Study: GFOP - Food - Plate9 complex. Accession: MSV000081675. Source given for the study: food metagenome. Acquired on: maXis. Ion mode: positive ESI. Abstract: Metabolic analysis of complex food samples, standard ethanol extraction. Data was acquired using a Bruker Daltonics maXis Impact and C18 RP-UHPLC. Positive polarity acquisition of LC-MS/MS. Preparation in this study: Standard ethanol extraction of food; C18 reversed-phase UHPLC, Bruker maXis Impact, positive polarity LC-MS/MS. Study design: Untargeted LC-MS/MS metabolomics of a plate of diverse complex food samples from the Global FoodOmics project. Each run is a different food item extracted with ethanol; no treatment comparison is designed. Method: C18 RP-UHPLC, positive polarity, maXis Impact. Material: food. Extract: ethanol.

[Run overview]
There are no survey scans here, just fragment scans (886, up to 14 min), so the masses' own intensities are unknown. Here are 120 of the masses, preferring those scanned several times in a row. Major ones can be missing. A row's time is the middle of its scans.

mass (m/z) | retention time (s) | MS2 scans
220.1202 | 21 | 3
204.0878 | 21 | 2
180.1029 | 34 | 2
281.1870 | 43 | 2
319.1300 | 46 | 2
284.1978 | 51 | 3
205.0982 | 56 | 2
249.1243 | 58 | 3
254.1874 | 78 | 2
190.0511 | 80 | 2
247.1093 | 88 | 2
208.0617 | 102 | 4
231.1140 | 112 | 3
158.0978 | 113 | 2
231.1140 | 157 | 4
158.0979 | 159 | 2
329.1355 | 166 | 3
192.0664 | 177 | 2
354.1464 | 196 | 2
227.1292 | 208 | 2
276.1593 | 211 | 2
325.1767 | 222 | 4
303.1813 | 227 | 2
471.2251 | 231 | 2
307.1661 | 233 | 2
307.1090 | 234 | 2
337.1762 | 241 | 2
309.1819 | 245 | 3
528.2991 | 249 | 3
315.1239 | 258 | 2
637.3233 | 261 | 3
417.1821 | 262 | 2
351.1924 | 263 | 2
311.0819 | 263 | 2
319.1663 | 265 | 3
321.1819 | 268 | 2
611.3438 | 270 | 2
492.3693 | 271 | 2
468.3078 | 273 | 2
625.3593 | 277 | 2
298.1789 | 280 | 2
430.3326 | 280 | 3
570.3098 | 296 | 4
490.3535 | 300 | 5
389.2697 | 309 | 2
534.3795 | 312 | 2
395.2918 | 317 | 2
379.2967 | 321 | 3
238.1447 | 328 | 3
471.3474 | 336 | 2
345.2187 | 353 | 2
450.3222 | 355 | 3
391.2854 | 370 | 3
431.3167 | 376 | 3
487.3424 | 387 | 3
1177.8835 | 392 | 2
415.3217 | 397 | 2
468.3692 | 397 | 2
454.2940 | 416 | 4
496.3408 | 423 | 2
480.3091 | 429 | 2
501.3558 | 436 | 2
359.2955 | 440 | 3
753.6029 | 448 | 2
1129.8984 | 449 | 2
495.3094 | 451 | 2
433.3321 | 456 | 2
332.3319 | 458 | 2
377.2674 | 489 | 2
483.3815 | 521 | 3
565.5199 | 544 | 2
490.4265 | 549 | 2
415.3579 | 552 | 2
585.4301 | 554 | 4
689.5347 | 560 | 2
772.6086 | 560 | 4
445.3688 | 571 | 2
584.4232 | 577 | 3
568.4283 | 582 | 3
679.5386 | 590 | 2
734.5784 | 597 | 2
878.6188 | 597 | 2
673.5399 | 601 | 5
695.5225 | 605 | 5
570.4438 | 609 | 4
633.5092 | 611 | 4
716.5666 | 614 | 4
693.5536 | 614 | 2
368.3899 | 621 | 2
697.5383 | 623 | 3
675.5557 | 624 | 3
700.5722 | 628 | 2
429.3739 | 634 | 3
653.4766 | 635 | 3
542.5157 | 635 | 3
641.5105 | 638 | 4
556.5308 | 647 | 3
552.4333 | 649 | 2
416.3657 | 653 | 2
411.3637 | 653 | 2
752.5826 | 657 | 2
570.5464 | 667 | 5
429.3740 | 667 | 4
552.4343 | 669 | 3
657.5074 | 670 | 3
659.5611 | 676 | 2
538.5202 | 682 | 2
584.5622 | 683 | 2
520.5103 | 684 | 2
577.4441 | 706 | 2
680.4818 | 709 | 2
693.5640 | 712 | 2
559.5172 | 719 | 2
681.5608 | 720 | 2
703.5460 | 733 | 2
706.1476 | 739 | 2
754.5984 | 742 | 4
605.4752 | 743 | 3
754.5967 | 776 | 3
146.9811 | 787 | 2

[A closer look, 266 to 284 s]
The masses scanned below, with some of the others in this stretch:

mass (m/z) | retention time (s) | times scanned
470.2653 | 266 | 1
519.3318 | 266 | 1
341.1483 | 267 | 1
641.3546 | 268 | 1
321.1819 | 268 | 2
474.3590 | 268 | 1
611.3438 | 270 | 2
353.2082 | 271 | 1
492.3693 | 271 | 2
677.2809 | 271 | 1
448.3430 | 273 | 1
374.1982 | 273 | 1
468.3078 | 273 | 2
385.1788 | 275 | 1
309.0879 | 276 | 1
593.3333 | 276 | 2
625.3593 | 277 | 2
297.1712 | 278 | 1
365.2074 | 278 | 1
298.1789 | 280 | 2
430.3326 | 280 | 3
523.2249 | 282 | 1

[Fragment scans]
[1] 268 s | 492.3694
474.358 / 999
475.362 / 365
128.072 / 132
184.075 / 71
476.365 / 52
C29H50NO5+; most likely C29H49NO5 as [M+H]+. No structure assigned. (p = 0.91). Likely class: Steroids and steroid derivatives.
Peak assignments:
  128.072 = C6H10NO2+
  474.358 = C29H48NO4+

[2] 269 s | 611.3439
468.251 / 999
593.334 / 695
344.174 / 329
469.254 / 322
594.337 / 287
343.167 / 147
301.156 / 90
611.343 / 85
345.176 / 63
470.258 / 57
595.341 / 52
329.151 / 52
C33H47N4O7+; most likely C33H46N4O7 as [M+H]+. No structure assigned. (p = 0.99). Likely class: Tetrapyrroles and derivatives.
Candidates for C33H46N4O7 [M+H]+, with the chance of each:
  CCC1C(C=C2NC(Cc3[nH]c(CC4NC(=O)C(C(C)O)=C4C)c(C)c3CCC(=O)O)=C(CCC(=O)O)C2C)NC(=O)C1C 0.06
  CC=C1C(O)NC(Cc2[nH]c(C=c3[nH]c(=C(O)C4NC(=O)C(C)C4CC)c(C)c3CCC(=O)O)c(CCC(=O)O)c2C)C1C 0.06
  none of these 0.88
Peak assignments:
  301.156 = C17H21N2O3+
  329.151 = C18H21N2O4+
  343.167 = C19H23N2O4+
  344.174 = C16H26NO7+
  468.251 = C26H34N3O5+
  593.334 = C33H45N4O6+
  611.343 = C33H47N4O7+ (precursor)

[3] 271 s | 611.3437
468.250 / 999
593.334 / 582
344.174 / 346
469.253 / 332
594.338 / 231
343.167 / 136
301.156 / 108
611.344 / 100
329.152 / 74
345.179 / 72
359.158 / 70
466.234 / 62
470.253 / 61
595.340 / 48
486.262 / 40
C33H47N4O7+; most likely C33H46N4O7 as [M+H]+. No structure assigned. (p = 0.99). Likely class: Tetrapyrroles and derivatives.
Candidates for C33H46N4O7 [M+H]+, with the chance of each:
  CCC1C(C=C2NC(Cc3[nH]c(CC4NC(=O)C(C(C)O)=C4C)c(C)c3CCC(=O)O)=C(CCC(=O)O)C2C)NC(=O)C1C 0.06
  CC=C1C(O)NC(Cc2[nH]c(C=c3[nH]c(=C(O)C4NC(=O)C(C)C4CC)c(C)c3CCC(=O)O)c(CCC(=O)O)c2C)C1C 0.06
  none of these 0.88
Peak assignments:
  301.156 = C17H21N2O3+
  329.152 = C18H21N2O4+
  343.167 = C19H23N2O4+
  344.174 = C16H26NO7+
  359.158 = C14H23N4O7+
  466.234 = C26H32N3O5+
  468.250 = C26H34N3O5+
  486.262 = C26H36N3O6+
  593.334 = C33H45N4O6+
  611.344 = C33H47N4O7+ (precursor)

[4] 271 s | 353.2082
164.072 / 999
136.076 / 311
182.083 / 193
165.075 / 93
Best ion formula, uncertain: C18H29N2O5+. (p = 0.71).
Peak assignments:
  136.076 = C8H10NO+
  164.072 = C9H10NO2+
  182.083 = C9H12NO3+

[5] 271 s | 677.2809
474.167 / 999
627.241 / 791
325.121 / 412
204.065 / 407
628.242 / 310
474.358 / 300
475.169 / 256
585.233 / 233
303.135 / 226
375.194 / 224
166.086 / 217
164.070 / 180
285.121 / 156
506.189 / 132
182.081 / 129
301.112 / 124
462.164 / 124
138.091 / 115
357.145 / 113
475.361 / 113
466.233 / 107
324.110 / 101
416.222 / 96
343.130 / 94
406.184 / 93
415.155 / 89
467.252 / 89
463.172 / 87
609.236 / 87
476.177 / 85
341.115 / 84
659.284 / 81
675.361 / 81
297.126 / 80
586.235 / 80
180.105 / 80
C35H41N4O10+; most likely C35H40N4O10 as [M+H]+. No structure assigned. (p = 0.94). Likely class: Tetrapyrroles and derivatives.
Candidates for C35H40N4O10 [M+H]+, with the chance of each:
  Ep-PxB-3, COC(=O)C1C(=O)c2c([nH]c(Cc3[nH]c(C=O)c(C)c3CCO)c2C)C1c1[nH]c(C=C2NC(=O)C(C(O)CO)=C2C)c(C)c1CCC(=O)O (in silico) 0.11
  none of these 0.89
Peak assignments:
  138.091 = C6H10N4+•
  166.086 = C7H10N4O+•
  297.126 = C17H17N2O3+
  303.135 = C16H19N2O4+
  324.110 = C15H18NO7+
  325.121 = C18H17N2O4+
  341.115 = C18H17N2O5+
  343.130 = C18H19N2O5+
  357.145 = C19H21N2O5+
  375.194 = C20H27N2O5+
  462.164 = C22H26N2O9+•
  463.172 = C22H27N2O9+
  474.167 = C26H24N3O6+
  585.233 = C29H35N3O10+•
  609.236 = C34H33N4O7+

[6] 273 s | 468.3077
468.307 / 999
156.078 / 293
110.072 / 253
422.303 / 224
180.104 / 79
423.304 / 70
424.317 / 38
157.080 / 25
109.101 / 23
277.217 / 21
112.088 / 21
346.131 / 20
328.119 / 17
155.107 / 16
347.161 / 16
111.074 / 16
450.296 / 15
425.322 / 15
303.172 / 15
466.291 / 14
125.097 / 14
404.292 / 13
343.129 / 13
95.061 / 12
C24H42N3O6+; most likely C24H41N3O6 as [M+H]+. No structure assigned. (p = 0.94).
Peak assignments:
  95.061 = C5H7N2+
  109.101 = C8H13+
  110.072 = C5H8N3+
  112.088 = C5H10N3+
  125.097 = C8H13O+
  155.107 = C9H15O2+
  156.078 = C6H10N3O2+
  180.104 = C10H14NO2+
  277.217 = C18H29O2+
  404.292 = C23H38N3O3+
  422.303 = C23H40N3O4+
  468.307 = C24H42N3O6+ (precursor)

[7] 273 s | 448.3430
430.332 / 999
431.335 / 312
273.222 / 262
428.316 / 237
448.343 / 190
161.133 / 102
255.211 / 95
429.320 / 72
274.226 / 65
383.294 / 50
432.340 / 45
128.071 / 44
Composition C27H46NO4+; not identified further. (p = 1.00). Likely class: Steroids and steroid derivatives.
Peak assignments:
  128.071 = C6H10NO2+
  161.133 = C12H17+
  255.211 = C19H27+
  273.222 = C19H29O+
  430.332 = C27H44NO3+
  448.343 = C27H46NO4+ (precursor)

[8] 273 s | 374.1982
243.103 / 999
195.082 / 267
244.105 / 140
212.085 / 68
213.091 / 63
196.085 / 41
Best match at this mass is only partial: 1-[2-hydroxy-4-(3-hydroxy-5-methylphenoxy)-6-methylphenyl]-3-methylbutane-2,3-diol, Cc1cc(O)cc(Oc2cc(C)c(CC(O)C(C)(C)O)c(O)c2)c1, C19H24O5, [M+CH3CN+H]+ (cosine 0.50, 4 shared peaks). No confident formula.

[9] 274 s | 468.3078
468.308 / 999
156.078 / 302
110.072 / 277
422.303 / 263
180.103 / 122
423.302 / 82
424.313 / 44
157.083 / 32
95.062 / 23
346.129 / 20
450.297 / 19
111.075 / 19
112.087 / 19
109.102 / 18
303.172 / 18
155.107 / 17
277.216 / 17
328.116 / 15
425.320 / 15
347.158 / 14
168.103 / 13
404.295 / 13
C24H42N3O6+; most likely C24H41N3O6 as [M+H]+. No structure assigned. (p = 0.94).
Peak assignments:
  95.062 = C5H7N2+
  109.102 = C8H13+
  110.072 = C5H8N3+
  112.087 = C5H10N3+
  155.107 = C9H15O2+
  156.078 = C6H10N3O2+
  168.103 = C9H14NO2+
  180.103 = C10H14NO2+
  404.295 = C23H38N3O3+
  422.303 = C23H40N3O4+
  450.297 = C24H40N3O5+
  468.308 = C24H42N3O6+ (precursor)

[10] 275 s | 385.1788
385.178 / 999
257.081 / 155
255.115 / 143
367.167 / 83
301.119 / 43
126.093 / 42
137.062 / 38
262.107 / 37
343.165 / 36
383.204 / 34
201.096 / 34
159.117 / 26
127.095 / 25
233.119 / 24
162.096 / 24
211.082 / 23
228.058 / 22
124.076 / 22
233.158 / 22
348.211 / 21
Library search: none. No confident formula. Low-mass fragments fit 159.117 C12H15+, 126.093 C7H12NO+.

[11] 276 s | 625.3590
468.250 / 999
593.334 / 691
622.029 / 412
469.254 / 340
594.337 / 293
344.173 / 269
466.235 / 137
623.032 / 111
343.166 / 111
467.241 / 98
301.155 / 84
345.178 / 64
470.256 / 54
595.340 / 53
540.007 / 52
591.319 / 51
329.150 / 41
C34H49N4O7+; most likely C34H48N4O7 as [M+H]+. No structure assigned. (p = 0.94).
Peak assignments:
  301.155 = C17H21N2O3+
  329.150 = C18H21N2O4+
  343.166 = C19H23N2O4+
  344.173 = C16H26NO7+
  466.235 = C26H32N3O5+
  468.250 = C26H34N3O5+
  591.319 = C33H43N4O6+
  593.334 = C33H45N4O6+

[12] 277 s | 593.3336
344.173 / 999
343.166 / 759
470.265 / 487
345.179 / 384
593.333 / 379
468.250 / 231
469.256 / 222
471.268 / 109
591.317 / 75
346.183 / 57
C33H45N4O6+; most likely C33H44N4O6 as [M+H]+. No structure assigned. (p = 0.88). Likely class: Tetrapyrroles and derivatives.
Candidates for C33H44N4O6 [M+H]+, with the chance of each:
  CCC1=C(C)C(=O)NC1CC1=NC(=Cc2[nH]c(CC3NC(=O)C(CC)C3C)c(C)c2CCC(=O)O)C(CCC(=O)O)=C1C (in silico) 0.12
  CCC=C(C)C(Cc1[nH]c(C=C2N=C(CC3NC(=O)C(C)=C3CC)C(C)=C2CCC(=O)O)c(CCC(=O)O)c1C)NC=O 0.04
  none of these 0.84
Peak assignments:
  343.166 = C19H23N2O4+
  344.173 = C19H24N2O4+•
  468.250 = C26H34N3O5+
  593.333 = C33H45N4O6+ (precursor)

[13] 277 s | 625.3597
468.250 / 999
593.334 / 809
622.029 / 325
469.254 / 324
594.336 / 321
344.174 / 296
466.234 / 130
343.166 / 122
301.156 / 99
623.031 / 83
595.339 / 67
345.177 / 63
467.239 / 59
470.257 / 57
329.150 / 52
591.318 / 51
C34H49N4O7+; most likely C34H48N4O7 as [M+H]+. No structure assigned. (p = 0.94). Likely class: Tetrapyrroles and derivatives.
Peak assignments:
  301.156 = C17H21N2O3+
  329.150 = C18H21N2O4+
  343.166 = C19H23N2O4+
  344.174 = C16H26NO7+
  466.234 = C26H32N3O5+
  468.250 = C26H34N3O5+
  593.334 = C33H45N4O6+

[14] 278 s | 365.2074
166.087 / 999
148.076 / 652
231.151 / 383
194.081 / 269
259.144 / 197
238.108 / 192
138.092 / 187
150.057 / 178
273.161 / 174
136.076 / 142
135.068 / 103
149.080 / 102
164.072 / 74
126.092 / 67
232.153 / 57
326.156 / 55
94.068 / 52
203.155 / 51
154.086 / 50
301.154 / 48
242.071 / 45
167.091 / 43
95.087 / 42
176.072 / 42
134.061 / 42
Best ion formula, uncertain: C19H29N2O5+. (p = 0.75).
Peak assignments:
  95.087 = C7H11+
  126.092 = C7H12NO+
  134.061 = C8H8NO+
  136.076 = C8H10NO+
  138.092 = C8H12NO+
  148.076 = C9H10NO+
  154.086 = C8H12NO2+
  164.072 = C9H10NO2+
  166.087 = C9H12NO2+
  176.072 = C10H10NO2+
  203.155 = C13H19N2+
  231.151 = C14H19N2O+
  238.108 = C12H16NO4+
  273.161 = C16H21N2O2+

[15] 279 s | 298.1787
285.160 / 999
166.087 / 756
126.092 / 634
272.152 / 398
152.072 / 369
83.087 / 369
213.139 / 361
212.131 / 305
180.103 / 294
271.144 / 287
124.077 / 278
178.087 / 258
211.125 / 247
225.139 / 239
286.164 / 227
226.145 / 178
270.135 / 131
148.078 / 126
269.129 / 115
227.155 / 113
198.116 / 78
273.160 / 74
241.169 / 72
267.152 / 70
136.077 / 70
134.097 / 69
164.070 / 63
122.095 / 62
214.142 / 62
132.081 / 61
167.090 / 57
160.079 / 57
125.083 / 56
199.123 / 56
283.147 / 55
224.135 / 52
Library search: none. No confident formula. Low-mass fragments fit 152.072 C8H10NO2+, 136.077 C8H10NO+, 134.097 C9H12N+, 132.081 C9H10N+, 126.092 C7H12NO+, 124.077 C7H10NO+, 83.087 C6H11+.

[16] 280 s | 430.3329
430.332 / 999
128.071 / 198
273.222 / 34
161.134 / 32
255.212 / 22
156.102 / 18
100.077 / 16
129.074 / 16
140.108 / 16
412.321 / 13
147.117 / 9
Composition C27H44NO3+; not identified further. (p = 1.00). Likely class: Steroids and steroid derivatives.
Peak assignments:
  100.077 = C5H10NO+
  128.071 = C6H10NO2+
  140.108 = C8H14NO+
  147.117 = C11H15+
  161.134 = C12H17+
  255.212 = C19H27+
  273.222 = C19H29O+
  412.321 = C27H42NO2+
  430.332 = C27H44NO3+ (precursor)

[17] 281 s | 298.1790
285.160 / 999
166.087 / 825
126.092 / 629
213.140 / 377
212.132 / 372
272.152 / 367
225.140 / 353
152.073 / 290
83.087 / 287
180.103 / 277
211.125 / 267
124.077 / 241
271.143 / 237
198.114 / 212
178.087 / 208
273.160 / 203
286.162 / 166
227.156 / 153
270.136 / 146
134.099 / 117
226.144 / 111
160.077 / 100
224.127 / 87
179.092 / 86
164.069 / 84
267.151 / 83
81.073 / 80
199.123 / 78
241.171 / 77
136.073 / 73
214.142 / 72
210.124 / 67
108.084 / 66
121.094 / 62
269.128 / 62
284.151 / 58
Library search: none. No confident formula. Low-mass fragments fit 124.077 C7H10NO+, 83.087 C6H11+.

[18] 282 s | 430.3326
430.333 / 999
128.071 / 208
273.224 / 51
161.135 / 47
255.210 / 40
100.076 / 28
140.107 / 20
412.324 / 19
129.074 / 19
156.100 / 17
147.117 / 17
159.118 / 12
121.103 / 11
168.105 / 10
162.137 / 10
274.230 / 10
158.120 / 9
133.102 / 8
C27H44NO3+; most likely C27H43NO3 as [M+H]+. No structure assigned. (p = 0.85). Likely class: Steroids and steroid derivatives.
Peak assignments:
  100.076 = C5H10NO+
  121.103 = C9H13+
  128.071 = C6H10NO2+
  133.102 = C10H13+
  140.107 = C8H14NO+
  147.117 = C11H15+
  159.118 = C12H15+
  273.224 = C19H29O+
  412.324 = C27H42NO2+
  430.333 = C27H44NO3+ (precursor)

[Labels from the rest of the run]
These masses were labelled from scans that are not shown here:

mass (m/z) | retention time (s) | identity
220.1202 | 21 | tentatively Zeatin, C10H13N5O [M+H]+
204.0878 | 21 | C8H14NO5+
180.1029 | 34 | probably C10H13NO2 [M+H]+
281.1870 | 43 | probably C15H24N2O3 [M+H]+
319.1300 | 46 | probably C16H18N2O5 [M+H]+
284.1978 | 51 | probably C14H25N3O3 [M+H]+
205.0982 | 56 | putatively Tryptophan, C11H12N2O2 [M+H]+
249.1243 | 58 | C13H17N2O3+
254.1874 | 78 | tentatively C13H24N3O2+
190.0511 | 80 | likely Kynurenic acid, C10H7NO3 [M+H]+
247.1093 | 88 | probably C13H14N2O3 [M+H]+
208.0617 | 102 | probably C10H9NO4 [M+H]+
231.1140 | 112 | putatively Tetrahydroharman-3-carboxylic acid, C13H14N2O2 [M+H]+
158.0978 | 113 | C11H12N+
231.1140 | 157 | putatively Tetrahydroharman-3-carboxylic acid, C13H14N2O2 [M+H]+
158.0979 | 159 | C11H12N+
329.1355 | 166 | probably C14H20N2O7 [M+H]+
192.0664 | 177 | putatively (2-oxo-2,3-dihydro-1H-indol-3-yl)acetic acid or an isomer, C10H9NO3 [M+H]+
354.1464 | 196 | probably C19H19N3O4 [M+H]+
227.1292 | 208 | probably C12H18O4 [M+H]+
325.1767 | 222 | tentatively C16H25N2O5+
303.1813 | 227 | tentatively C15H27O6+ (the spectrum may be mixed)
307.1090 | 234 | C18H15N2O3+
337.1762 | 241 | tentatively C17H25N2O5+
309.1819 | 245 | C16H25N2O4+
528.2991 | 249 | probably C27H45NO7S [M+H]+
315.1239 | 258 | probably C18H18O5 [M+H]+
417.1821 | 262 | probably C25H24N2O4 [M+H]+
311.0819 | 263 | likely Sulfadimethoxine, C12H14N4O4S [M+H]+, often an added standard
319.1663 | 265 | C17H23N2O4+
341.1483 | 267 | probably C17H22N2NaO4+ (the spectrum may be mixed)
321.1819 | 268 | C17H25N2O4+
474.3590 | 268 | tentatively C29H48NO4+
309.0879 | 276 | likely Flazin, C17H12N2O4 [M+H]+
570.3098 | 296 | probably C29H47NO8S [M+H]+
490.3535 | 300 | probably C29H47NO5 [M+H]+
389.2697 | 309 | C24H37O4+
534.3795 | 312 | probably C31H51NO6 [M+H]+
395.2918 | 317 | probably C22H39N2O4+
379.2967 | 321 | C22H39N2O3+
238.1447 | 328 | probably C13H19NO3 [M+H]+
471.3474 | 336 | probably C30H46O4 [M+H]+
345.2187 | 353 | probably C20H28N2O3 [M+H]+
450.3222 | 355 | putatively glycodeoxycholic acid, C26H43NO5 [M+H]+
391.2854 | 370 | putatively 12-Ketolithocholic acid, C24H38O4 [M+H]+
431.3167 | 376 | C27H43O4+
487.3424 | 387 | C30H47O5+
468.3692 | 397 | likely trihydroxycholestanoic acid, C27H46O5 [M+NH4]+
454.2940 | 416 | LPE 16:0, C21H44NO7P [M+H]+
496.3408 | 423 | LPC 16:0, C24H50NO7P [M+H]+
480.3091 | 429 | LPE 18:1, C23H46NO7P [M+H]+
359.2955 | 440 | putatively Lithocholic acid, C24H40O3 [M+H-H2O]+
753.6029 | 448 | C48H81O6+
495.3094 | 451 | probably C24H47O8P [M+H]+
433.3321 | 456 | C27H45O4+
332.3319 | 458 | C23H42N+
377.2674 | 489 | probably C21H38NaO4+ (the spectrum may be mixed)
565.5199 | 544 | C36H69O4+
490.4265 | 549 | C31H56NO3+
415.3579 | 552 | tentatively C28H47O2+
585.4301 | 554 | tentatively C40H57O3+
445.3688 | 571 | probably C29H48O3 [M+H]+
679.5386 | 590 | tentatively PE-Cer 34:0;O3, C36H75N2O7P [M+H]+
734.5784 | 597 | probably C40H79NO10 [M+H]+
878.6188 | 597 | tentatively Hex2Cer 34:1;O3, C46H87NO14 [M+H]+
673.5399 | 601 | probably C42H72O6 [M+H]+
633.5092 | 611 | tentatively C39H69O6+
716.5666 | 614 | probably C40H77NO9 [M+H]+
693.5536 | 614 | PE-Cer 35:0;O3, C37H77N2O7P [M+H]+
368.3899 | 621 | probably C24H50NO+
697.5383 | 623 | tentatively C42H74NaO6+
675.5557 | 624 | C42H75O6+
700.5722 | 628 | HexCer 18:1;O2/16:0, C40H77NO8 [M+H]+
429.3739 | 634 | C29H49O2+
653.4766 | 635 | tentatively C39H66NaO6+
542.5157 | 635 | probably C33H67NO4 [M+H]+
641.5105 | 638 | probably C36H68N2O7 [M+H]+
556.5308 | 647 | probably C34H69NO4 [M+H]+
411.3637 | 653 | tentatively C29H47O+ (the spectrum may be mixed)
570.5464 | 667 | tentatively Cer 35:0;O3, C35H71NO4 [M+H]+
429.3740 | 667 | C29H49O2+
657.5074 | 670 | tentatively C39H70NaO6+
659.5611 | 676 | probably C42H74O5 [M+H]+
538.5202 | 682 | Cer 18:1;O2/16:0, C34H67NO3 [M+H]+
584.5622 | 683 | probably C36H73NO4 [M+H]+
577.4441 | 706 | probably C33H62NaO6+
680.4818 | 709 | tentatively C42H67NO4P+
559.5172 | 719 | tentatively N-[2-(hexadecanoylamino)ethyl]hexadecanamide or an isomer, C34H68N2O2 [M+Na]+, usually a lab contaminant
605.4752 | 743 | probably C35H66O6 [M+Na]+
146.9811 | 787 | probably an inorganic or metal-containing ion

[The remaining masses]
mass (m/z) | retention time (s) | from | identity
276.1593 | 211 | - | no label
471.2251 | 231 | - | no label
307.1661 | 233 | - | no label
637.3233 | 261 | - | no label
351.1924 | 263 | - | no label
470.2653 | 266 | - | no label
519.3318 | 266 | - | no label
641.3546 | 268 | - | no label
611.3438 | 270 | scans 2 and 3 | probably C33H46N4O7 [M+H]+
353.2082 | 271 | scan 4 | tentatively C18H29N2O5+
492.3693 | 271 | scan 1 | probably C29H49NO5 [M+H]+
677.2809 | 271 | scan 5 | probably C35H40N4O10 [M+H]+
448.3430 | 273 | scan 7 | C27H46NO4+
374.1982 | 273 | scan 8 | no label
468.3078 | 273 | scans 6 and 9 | probably C24H41N3O6 [M+H]+
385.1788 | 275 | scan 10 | no label
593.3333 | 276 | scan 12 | probably C33H44N4O6 [M+H]+
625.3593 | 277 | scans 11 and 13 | probably C34H48N4O7 [M+H]+
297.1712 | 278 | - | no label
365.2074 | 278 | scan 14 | tentatively C19H29N2O5+
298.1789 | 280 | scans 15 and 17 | no label
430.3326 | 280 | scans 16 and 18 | probably C27H43NO3 [M+H]+
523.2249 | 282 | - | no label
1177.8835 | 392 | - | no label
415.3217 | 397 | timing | probably [M+H-2H2O]+ of the molecule that gives 468.3692 (likely trihydroxycholestanoic acid)
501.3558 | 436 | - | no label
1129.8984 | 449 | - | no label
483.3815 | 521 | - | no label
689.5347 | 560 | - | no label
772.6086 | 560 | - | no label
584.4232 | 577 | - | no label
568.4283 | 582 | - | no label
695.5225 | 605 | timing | probably [M+Na]+ of the molecule that gives 673.5399 (C42H72O6)
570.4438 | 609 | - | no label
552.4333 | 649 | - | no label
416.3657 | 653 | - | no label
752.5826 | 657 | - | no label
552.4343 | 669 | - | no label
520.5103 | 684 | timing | probably [M+H-H2O]+ of the molecule that gives 538.5202 (Cer 18:1;O2/16:0)
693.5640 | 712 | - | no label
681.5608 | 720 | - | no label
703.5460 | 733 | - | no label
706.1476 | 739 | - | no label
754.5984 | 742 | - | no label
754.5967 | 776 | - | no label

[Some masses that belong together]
- At 397 s, 2 masses probably come from one molecule, likely trihydroxycholestanoic acid (C27H46O5): 468.3692 [M+NH4]+ and 415.3217 [M+H-2H2O]+.
- At 601 s, 2 masses probably come from one molecule, C42H72O6: 673.5399 [M+H]+ and 695.5225 [M+Na]+.
- At 682 s, 2 masses probably come from one molecule, Cer 18:1;O2/16:0 (C34H67NO3): 538.5202 [M+H]+ and 520.5103 [M+H-H2O]+.